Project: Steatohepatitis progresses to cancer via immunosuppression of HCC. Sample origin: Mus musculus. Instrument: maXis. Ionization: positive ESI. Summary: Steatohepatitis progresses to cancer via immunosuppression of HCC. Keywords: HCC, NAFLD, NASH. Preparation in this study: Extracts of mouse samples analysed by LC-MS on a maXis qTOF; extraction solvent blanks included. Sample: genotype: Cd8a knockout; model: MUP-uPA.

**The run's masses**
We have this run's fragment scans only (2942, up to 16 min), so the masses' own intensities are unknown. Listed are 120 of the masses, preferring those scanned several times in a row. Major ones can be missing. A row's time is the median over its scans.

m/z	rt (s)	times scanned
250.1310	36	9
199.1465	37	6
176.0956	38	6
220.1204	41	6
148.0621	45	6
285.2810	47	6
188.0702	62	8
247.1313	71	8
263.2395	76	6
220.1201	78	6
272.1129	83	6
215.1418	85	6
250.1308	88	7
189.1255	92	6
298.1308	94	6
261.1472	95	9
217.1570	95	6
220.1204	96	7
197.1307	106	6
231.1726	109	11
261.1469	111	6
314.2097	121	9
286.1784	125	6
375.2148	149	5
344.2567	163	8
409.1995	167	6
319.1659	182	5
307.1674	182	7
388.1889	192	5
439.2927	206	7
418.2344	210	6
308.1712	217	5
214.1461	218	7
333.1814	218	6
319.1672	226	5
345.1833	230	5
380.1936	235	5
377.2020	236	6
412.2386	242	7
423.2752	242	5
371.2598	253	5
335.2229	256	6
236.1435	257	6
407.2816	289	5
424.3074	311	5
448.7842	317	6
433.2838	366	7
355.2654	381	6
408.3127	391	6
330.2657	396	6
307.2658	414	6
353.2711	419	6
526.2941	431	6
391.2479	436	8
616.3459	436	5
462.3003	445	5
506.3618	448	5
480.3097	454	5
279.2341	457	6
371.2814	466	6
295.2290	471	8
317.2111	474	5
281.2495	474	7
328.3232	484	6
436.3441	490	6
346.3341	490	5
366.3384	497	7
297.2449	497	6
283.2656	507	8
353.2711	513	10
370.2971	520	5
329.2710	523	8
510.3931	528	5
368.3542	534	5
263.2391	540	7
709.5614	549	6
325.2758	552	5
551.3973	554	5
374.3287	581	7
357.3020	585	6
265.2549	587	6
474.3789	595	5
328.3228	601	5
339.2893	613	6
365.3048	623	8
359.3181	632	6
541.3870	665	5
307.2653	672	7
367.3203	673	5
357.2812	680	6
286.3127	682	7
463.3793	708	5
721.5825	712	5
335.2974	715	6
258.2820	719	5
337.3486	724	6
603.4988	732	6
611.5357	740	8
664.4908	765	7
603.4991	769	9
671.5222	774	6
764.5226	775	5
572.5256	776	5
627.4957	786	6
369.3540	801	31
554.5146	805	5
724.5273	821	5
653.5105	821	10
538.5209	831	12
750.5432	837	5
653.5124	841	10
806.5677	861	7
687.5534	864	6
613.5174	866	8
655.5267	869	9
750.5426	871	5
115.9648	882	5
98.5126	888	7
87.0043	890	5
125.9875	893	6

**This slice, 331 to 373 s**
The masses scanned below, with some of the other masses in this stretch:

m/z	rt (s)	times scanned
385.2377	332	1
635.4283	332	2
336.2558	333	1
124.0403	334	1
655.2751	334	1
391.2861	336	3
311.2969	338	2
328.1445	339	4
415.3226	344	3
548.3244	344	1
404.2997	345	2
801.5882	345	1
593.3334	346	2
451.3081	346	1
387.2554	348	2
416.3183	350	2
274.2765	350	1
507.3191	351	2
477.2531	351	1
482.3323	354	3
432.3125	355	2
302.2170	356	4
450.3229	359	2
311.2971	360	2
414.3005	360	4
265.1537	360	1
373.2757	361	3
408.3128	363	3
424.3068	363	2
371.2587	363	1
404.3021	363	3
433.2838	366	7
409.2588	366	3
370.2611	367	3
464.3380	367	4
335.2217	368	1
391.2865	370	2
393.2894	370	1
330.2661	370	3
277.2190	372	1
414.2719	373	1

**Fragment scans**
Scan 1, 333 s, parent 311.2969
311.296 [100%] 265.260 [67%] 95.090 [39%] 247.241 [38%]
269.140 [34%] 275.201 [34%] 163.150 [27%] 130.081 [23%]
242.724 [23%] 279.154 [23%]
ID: Best ion formula, uncertain: C20H39O2+. A better scan would help confirm this. Much of the strong signal is not assigned to this ion.

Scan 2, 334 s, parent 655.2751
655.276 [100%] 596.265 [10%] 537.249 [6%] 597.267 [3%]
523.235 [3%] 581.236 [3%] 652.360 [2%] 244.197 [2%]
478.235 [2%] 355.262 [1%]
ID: Best ion formula, uncertain: C33H44NaO12+.

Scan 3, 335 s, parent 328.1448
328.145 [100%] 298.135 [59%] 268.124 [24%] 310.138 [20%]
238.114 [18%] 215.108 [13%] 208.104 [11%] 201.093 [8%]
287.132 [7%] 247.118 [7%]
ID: Neutral losses: CH2O to 298.135, C2H4O2 to 268.124.

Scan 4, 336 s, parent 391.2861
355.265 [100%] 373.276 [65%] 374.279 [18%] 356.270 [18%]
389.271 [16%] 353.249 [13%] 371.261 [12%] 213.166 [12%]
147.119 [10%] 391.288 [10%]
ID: The ion is C24H39O4+. Likely class: Steroids and steroid derivatives.
Annotated peaks: 391.288 C24H39O4+ (precursor); 373.276 C24H37O3+ (loss of H2O); 355.265 C24H35O2+ (loss of 2 H2O); 213.166 C16H21+ (loss of C8H18O4); 147.119 C11H15+

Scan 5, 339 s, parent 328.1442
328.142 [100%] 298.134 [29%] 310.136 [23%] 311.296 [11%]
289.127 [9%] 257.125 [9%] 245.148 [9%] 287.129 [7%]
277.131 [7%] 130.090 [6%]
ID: Neutral losses: H2O to 310.136, CH2O to 298.134.

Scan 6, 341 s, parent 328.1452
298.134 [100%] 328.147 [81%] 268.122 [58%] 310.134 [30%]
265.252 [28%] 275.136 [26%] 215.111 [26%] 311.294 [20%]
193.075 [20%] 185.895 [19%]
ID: Ranked ion formulas (unconfirmed): C18H19FN3O2+ 0.72. If right, neutral C18H18FN3O2, [M+H]+. Under C18H19FN3O2+: assigned ions: 310.134 C18H17FN3O+, 298.134 C17H17FN3O+, 193.075 C13H9N2+. Neutral losses: H2O to 310.134, CH2O to 298.134, C2H4O2 to 268.122.

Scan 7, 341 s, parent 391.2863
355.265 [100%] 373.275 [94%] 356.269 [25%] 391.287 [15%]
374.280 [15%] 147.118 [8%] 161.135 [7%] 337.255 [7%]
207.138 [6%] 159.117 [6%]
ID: The ion is C24H39O4+. Likely class: Steroids and steroid derivatives.
Annotated peaks: 391.287 C24H39O4+ (precursor); 373.275 C24H37O3+ (loss of H2O); 355.265 C24H35O2+ (loss of 2 H2O); 337.255 C24H33O+ (loss of 3 H2O); 207.138 C13H19O2+ (loss of C11H20O2); 161.135 C12H17+; 159.117 C12H15+; 147.118 C11H15+

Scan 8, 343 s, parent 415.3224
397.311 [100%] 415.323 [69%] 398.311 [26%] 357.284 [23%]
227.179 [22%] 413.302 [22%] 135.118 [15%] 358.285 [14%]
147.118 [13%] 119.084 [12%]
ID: The ion is C27H43O3+.
Annotated peaks: 415.323 C27H43O3+ (precursor); 397.311 C27H41O2+ (loss of H2O); 357.284 C24H37O2+ (loss of C3H6O); 227.179 C17H23+ (loss of C10H20O3); 147.118 C11H15+; 135.118 C10H15+

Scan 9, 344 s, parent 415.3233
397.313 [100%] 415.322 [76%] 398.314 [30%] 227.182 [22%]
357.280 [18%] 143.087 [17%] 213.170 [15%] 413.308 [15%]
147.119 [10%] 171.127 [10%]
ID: The ion is C27H43O3+.
Annotated peaks: 415.322 C27H43O3+ (precursor); 397.313 C27H41O2+ (loss of H2O); 357.280 C24H37O2+ (loss of C3H6O); 227.182 C17H23+ (loss of C10H20O3); 147.119 C11H15+; 143.087 C11H11+

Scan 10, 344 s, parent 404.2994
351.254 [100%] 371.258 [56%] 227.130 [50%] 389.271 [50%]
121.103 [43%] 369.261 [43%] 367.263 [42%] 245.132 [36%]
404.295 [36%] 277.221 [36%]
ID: Neutral losses: H2O + NH3 to 369.261. Fragments with one fitting formula: 121.103 C9H13+.

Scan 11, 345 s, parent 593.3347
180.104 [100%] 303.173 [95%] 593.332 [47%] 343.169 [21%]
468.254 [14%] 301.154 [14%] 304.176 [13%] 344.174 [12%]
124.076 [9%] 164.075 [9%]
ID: Ion C33H45N4O6+, likely [M+H]+ of C33H44N4O6; structure open. Likely class: Tetrapyrroles and derivatives.
Annotated peaks: 593.332 C33H45N4O6+ (precursor); 180.104 C10H14NO2+; 124.076 C7H10NO+
Chance of each structure for C33H44N4O6 [M+H]+: Urobilinogen, CCC1=C(C)C(Cc2[nH]c(Cc3[nH]c(CC4NC(=O)C(C)=C4CC)c(C)c3CCC(=O)O)c(CCC(=O)O)c2C)NC1=O 0.47; CCC1=C(C)C(Cc2[nH]c(Cc3[nH]c(CC4NC(=O)C(CC)=C4C)c(C)c3CCC(=O)O)c(CCC(=O)O)c2C)NC1=O 0.14; other 0.39

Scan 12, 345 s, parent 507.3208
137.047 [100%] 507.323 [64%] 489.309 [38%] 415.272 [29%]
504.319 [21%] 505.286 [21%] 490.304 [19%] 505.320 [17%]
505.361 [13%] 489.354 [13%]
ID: Ranked ion formulas (unconfirmed): C31H43N2O4+ 0.39; C26H43N4O6+ 0.12. Neutral losses: H2O to 489.309.

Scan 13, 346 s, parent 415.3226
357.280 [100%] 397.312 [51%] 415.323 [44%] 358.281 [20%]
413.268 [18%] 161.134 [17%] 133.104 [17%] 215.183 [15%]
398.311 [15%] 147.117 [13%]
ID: The ion is C27H43O3+. Likely class: Steroids and steroid derivatives.
Annotated peaks: 415.323 C27H43O3+ (precursor); 397.312 C27H41O2+ (loss of H2O); 357.280 C24H37O2+ (loss of C3H6O); 161.134 C12H17+; 147.117 C11H15+

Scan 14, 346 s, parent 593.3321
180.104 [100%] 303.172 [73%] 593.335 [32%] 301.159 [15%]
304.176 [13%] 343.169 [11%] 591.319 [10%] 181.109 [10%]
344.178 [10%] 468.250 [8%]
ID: Ion C33H45N4O6+, likely [M+H]+ of C33H44N4O6; structure open.
Annotated peaks: 593.335 C33H45N4O6+ (precursor); 468.250 C26H34N3O5+ (loss of C7H11NO); 344.178 C22H22N3O+; 303.172 C17H23N2O3+; 180.104 C10H14NO2+
Chance of each structure for C33H44N4O6 [M+H]+: Urobilinogen, CCC1=C(C)C(Cc2[nH]c(Cc3[nH]c(CC4NC(=O)C(C)=C4CC)c(C)c3CCC(=O)O)c(CCC(=O)O)c2C)NC1=O 0.47; CCC1=C(C)C(Cc2[nH]c(Cc3[nH]c(CC4NC(=O)C(CC)=C4C)c(C)c3CCC(=O)O)c(CCC(=O)O)c2C)NC1=O 0.14; other 0.39

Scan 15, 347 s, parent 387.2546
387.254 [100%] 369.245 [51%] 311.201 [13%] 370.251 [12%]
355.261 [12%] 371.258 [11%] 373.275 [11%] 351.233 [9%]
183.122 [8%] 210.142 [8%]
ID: The ion is C24H35O4+.
Annotated peaks: 387.254 C24H35O4+ (precursor); 369.245 C24H33O3+ (loss of H2O); 351.233 C24H31O2+ (loss of 2 H2O); 311.201 C21H27O2+ (loss of C3H8O2)

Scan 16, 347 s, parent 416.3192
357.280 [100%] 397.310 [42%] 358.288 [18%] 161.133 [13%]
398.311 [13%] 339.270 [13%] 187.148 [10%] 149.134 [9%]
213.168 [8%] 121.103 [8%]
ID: The ion is C26H42NO3+. Likely class: Steroids and steroid derivatives. A better scan would help confirm this.
Annotated peaks: 357.280 C24H37O2+ (loss of C2H5NO); 339.270 C24H35O+ (loss of C2H7NO2); 187.148 C14H19+; 161.133 C12H17+; 149.134 C11H17+; 121.103 C9H13+

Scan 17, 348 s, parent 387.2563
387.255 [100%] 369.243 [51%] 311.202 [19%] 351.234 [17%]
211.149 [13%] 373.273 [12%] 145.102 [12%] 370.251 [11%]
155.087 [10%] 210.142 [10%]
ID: The ion is C24H35O4+.
Annotated peaks: 387.255 C24H35O4+ (precursor); 369.243 C24H33O3+ (loss of H2O); 351.234 C24H31O2+ (loss of 2 H2O); 311.202 C21H27O2+ (loss of C3H8O2); 211.149 C16H19+ (loss of C8H16O4); 155.087 C12H11+; 145.102 C11H13+

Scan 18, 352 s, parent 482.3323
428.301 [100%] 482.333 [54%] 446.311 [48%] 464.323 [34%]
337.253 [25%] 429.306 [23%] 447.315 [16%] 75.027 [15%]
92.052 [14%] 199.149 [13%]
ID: [M+H]+ of C27H47NO4S; a weak lead is CSCCNC(=O)CCC(C)C1CCC2C3C(O)CC4CC(O)CCC4(C)C3CC(O)C12C or something close to it. Likely class: Steroids and steroid derivatives.
Annotated peaks: 482.333 C27H48NO4S+ (precursor); 464.323 C27H46NO3S+ (loss of H2O); 446.311 C27H44NO2S+ (loss of 2 H2O); 428.301 C27H42NOS+ (loss of 3 H2O); 337.253 C24H33O+; 199.149 C15H19+; 75.027 C3H7S+
Chance of each structure for C27H47NO4S [M+H]+: CSCCNC(=O)CCC(C)C1CCC2C3C(O)CC4CC(O)CCC4(C)C3CC(O)C12C 0.41; CSCCNC(=O)CCC(C)C1CCC2C3C(O)C(O)C4CC(O)CCC4(C)C3CCC12C 0.12; other 0.47

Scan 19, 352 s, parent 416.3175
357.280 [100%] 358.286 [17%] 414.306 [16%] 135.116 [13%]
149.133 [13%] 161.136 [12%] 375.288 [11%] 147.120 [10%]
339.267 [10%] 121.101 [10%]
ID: The ion is C26H42NO3+. Likely class: Steroids and steroid derivatives. A better scan would help confirm this.
Annotated peaks: 375.288 C24H39O3+ (loss of C2H3N); 357.280 C24H37O2+ (loss of C2H5NO); 339.267 C24H35O+ (loss of C2H7NO2); 149.133 C11H17+; 135.116 C10H15+; 121.101 C9H13+

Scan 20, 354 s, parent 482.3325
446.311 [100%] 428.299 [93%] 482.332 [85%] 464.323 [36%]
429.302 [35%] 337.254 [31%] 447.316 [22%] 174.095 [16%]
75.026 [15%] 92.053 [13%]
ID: [M+H]+ of C27H47NO4S; a weak lead is CSCCNC(=O)CCC(C)C1CCC2C3C(O)CC4CC(O)CCC4(C)C3CC(O)C12C or something close to it. Likely class: Steroids and steroid derivatives.
Annotated peaks: 482.332 C27H48NO4S+ (precursor); 464.323 C27H46NO3S+ (loss of H2O); 446.311 C27H44NO2S+ (loss of 2 H2O); 428.299 C27H42NOS+ (loss of 3 H2O); 337.254 C24H33O+; 174.095 C8H16NOS+; 92.053 C3H10NS+; 75.026 C3H7S+
Chance of each structure for C27H47NO4S [M+H]+: CSCCNC(=O)CCC(C)C1CCC2C3C(O)CC4CC(O)CCC4(C)C3CC(O)C12C 0.41; CSCCNC(=O)CCC(C)C1CCC2C3C(O)C(O)C4CC(O)CCC4(C)C3CCC12C 0.12; other 0.47

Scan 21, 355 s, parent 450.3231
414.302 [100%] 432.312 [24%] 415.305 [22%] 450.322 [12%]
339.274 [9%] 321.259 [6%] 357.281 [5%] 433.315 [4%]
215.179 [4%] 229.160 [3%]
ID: C26H43NO5, [M+H]+: Glycoursodeoxycholic acid or an isomer (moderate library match). CC(CCC(=O)NCC(=O)O)C1CCC2C3C(O)CC4CC(O)CCC4(C)C3CCC12C Alternative with the same formula: Glycohyodeoxycholic acid (CC(CCC(=O)NCC(=O)O)C1CCC2C3CC(O)C4CC(O)CCC4(C)C3CCC12C). (Lipids and lipid-like molecules / Steroids and steroid derivatives).
Annotated peaks: 450.322 C26H44NO5+ (precursor); 432.312 C26H42NO4+ (loss of H2O); 414.302 C26H40NO3+ (loss of 2 H2O); 339.274 C24H35O+; 321.259 C24H33+; 215.179 C16H23+

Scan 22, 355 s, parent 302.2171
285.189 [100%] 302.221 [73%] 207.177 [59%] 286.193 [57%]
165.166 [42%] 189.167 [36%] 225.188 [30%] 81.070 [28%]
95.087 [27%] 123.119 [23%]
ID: Neutral losses: NH3 to 285.189. Fragments with one fitting formula: 165.166 C12H21+, 123.119 C9H15+, 95.087 C7H11+.

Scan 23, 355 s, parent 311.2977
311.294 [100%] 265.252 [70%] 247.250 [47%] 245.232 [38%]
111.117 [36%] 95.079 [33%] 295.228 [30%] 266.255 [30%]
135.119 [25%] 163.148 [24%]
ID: Ion C20H39O2+, likely [M+H]+ of C20H38O2; structure open.

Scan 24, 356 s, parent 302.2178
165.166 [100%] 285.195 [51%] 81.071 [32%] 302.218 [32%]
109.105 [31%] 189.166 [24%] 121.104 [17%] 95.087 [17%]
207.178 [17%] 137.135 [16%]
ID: Best ion formula, uncertain: C16H32NO2S+. A better scan would help confirm this.
Annotated peaks: 302.218 C16H32NO2S+ (precursor); 207.178 C14H23O+; 189.166 C14H21+; 165.166 C12H21+ (loss of C4H11NO2S); 137.135 C10H17+ (loss of C6H15NO2S); 121.104 C9H13+; 95.087 C7H11+; 81.071 C6H9+

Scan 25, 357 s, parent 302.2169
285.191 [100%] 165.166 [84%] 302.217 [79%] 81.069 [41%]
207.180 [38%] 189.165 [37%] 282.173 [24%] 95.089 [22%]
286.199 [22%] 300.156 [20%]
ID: Best ion formula, uncertain: C16H32NO2S+. A better scan would help confirm this.
Annotated peaks: 302.217 C16H32NO2S+ (precursor); 285.191 C16H29O2S+ (loss of NH3); 189.165 C14H21+; 165.166 C12H21+ (loss of C4H11NO2S); 81.069 C6H9+

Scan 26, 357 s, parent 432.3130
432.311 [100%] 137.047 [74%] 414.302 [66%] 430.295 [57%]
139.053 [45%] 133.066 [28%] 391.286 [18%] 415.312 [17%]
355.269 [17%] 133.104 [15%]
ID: Best ion formula, uncertain: C26H42NO4+.
Annotated peaks: 432.311 C26H42NO4+ (precursor); 414.302 C26H40NO3+ (loss of H2O); 391.286 C24H39O4+ (loss of C2H3N); 355.269 C24H35O2+ (loss of C2H7NO2); 133.066 C9H9O+

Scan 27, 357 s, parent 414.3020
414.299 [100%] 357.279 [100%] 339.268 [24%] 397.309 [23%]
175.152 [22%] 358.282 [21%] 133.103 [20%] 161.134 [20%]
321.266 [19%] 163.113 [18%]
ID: Best ion formula, uncertain: C26H40NO3+. Another ion of the same compound would help confirm this.
Annotated peaks: 414.299 C26H40NO3+ (precursor); 357.279 C24H37O2+ (loss of C2H3NO); 339.268 C24H35O+ (loss of C2H5NO2); 163.113 C11H15O+; 161.134 C12H17+; 133.103 C10H13+

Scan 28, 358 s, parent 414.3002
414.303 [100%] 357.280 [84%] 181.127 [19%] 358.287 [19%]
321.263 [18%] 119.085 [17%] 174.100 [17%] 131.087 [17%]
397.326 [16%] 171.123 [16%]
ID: Best ion formula, uncertain: C26H40NO3+. Another ion of the same compound would help confirm this.
Annotated peaks: 414.303 C26H40NO3+ (precursor); 357.280 C24H37O2+ (loss of C2H3NO); 321.263 C24H33+ (loss of C2H7NO3); 131.087 C10H11+; 119.085 C9H11+

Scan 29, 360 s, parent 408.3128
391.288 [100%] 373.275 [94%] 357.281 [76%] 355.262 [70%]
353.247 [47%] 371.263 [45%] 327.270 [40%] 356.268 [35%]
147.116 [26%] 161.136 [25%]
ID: Best ion formula, uncertain: C24H42NO4+. A better scan would help confirm this.

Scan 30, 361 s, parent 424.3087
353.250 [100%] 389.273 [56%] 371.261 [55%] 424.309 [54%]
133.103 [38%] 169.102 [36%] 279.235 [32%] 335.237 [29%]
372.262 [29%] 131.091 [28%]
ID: Best ion formula, uncertain: C24H42NO5+. Likely class: Steroids and steroid derivatives.
Annotated peaks: 424.309 C24H42NO5+ (precursor); 389.273 C24H37O4+ (loss of H2O + NH3); 371.261 C24H35O3+ (loss of 2 H2O + NH3); 353.250 C24H33O2+; 335.237 C24H31O+; 279.235 C18H31O2+ (loss of C6H11NO3); 169.102 C13H13+; 133.103 C10H13+

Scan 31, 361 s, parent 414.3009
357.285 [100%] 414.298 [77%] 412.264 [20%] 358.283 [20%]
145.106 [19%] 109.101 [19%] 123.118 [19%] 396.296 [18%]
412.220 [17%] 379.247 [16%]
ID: Best ion formula, uncertain: C26H40NO3+. Another ion of the same compound would help confirm this.
Annotated peaks: 414.298 C26H40NO3+ (precursor); 396.296 C26H38NO2+ (loss of H2O); 357.285 C24H37O2+ (loss of C2H3NO); 123.118 C9H15+; 109.101 C8H13+

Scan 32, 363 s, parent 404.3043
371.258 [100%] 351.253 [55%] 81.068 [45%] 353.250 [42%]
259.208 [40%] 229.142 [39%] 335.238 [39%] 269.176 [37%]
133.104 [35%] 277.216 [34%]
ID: No annotation.

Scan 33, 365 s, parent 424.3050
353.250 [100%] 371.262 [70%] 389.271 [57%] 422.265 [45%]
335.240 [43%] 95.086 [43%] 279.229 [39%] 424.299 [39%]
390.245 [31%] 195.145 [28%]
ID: Best ion formula, uncertain: C24H42NO5+.

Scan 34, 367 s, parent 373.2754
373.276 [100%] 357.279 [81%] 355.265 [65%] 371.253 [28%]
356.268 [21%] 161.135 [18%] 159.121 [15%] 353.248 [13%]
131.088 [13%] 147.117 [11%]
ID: The ion is C24H37O3+.

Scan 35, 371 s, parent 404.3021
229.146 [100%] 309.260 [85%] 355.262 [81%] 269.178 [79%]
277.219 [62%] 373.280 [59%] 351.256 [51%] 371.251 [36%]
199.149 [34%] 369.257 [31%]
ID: Not annotated.

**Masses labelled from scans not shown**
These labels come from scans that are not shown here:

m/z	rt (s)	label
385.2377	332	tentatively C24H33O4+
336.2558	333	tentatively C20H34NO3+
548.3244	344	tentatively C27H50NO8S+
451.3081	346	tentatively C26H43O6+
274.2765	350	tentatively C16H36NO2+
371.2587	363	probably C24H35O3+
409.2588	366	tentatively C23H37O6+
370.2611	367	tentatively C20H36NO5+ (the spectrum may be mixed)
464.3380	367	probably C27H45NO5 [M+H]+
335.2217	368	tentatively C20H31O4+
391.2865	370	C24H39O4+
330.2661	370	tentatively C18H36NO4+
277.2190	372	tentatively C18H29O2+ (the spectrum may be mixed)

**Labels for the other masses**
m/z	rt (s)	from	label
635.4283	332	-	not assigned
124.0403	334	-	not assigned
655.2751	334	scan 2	tentatively C33H44NaO12+
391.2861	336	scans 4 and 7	C24H39O4+
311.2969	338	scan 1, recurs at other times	tentatively C20H39O2+ (the spectrum may be mixed) (perhaps background, or a peak's tail)
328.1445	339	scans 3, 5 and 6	not assigned
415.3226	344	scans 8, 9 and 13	C27H43O3+
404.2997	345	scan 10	not assigned
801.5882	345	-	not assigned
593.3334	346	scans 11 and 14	probably C33H44N4O6 [M+H]+
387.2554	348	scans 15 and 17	C24H35O4+
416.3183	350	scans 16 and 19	probably C26H42NO3+
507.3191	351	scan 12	not assigned
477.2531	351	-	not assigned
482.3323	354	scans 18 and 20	tentatively CSCCNC(=O)CCC(C)C1CCC2C3C(O)CC4CC(O)CCC4(C)C3CC(O)C12C or an isomer, C27H47NO4S [M+H]+
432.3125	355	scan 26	tentatively C26H42NO4+
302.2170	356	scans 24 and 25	tentatively C16H32NO2S+
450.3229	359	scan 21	tentatively Glycoursodeoxycholic acid or an isomer, C26H43NO5 [M+H]+
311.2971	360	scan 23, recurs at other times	probably C20H38O2 [M+H]+ (perhaps background, or a peak's tail)
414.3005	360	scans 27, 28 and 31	tentatively C26H40NO3+
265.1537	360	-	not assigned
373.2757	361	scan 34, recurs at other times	probably C24H37O3+ (perhaps background, or a peak's tail)
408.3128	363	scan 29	tentatively C24H42NO4+
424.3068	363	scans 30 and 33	tentatively C24H42NO5+
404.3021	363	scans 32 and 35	not assigned
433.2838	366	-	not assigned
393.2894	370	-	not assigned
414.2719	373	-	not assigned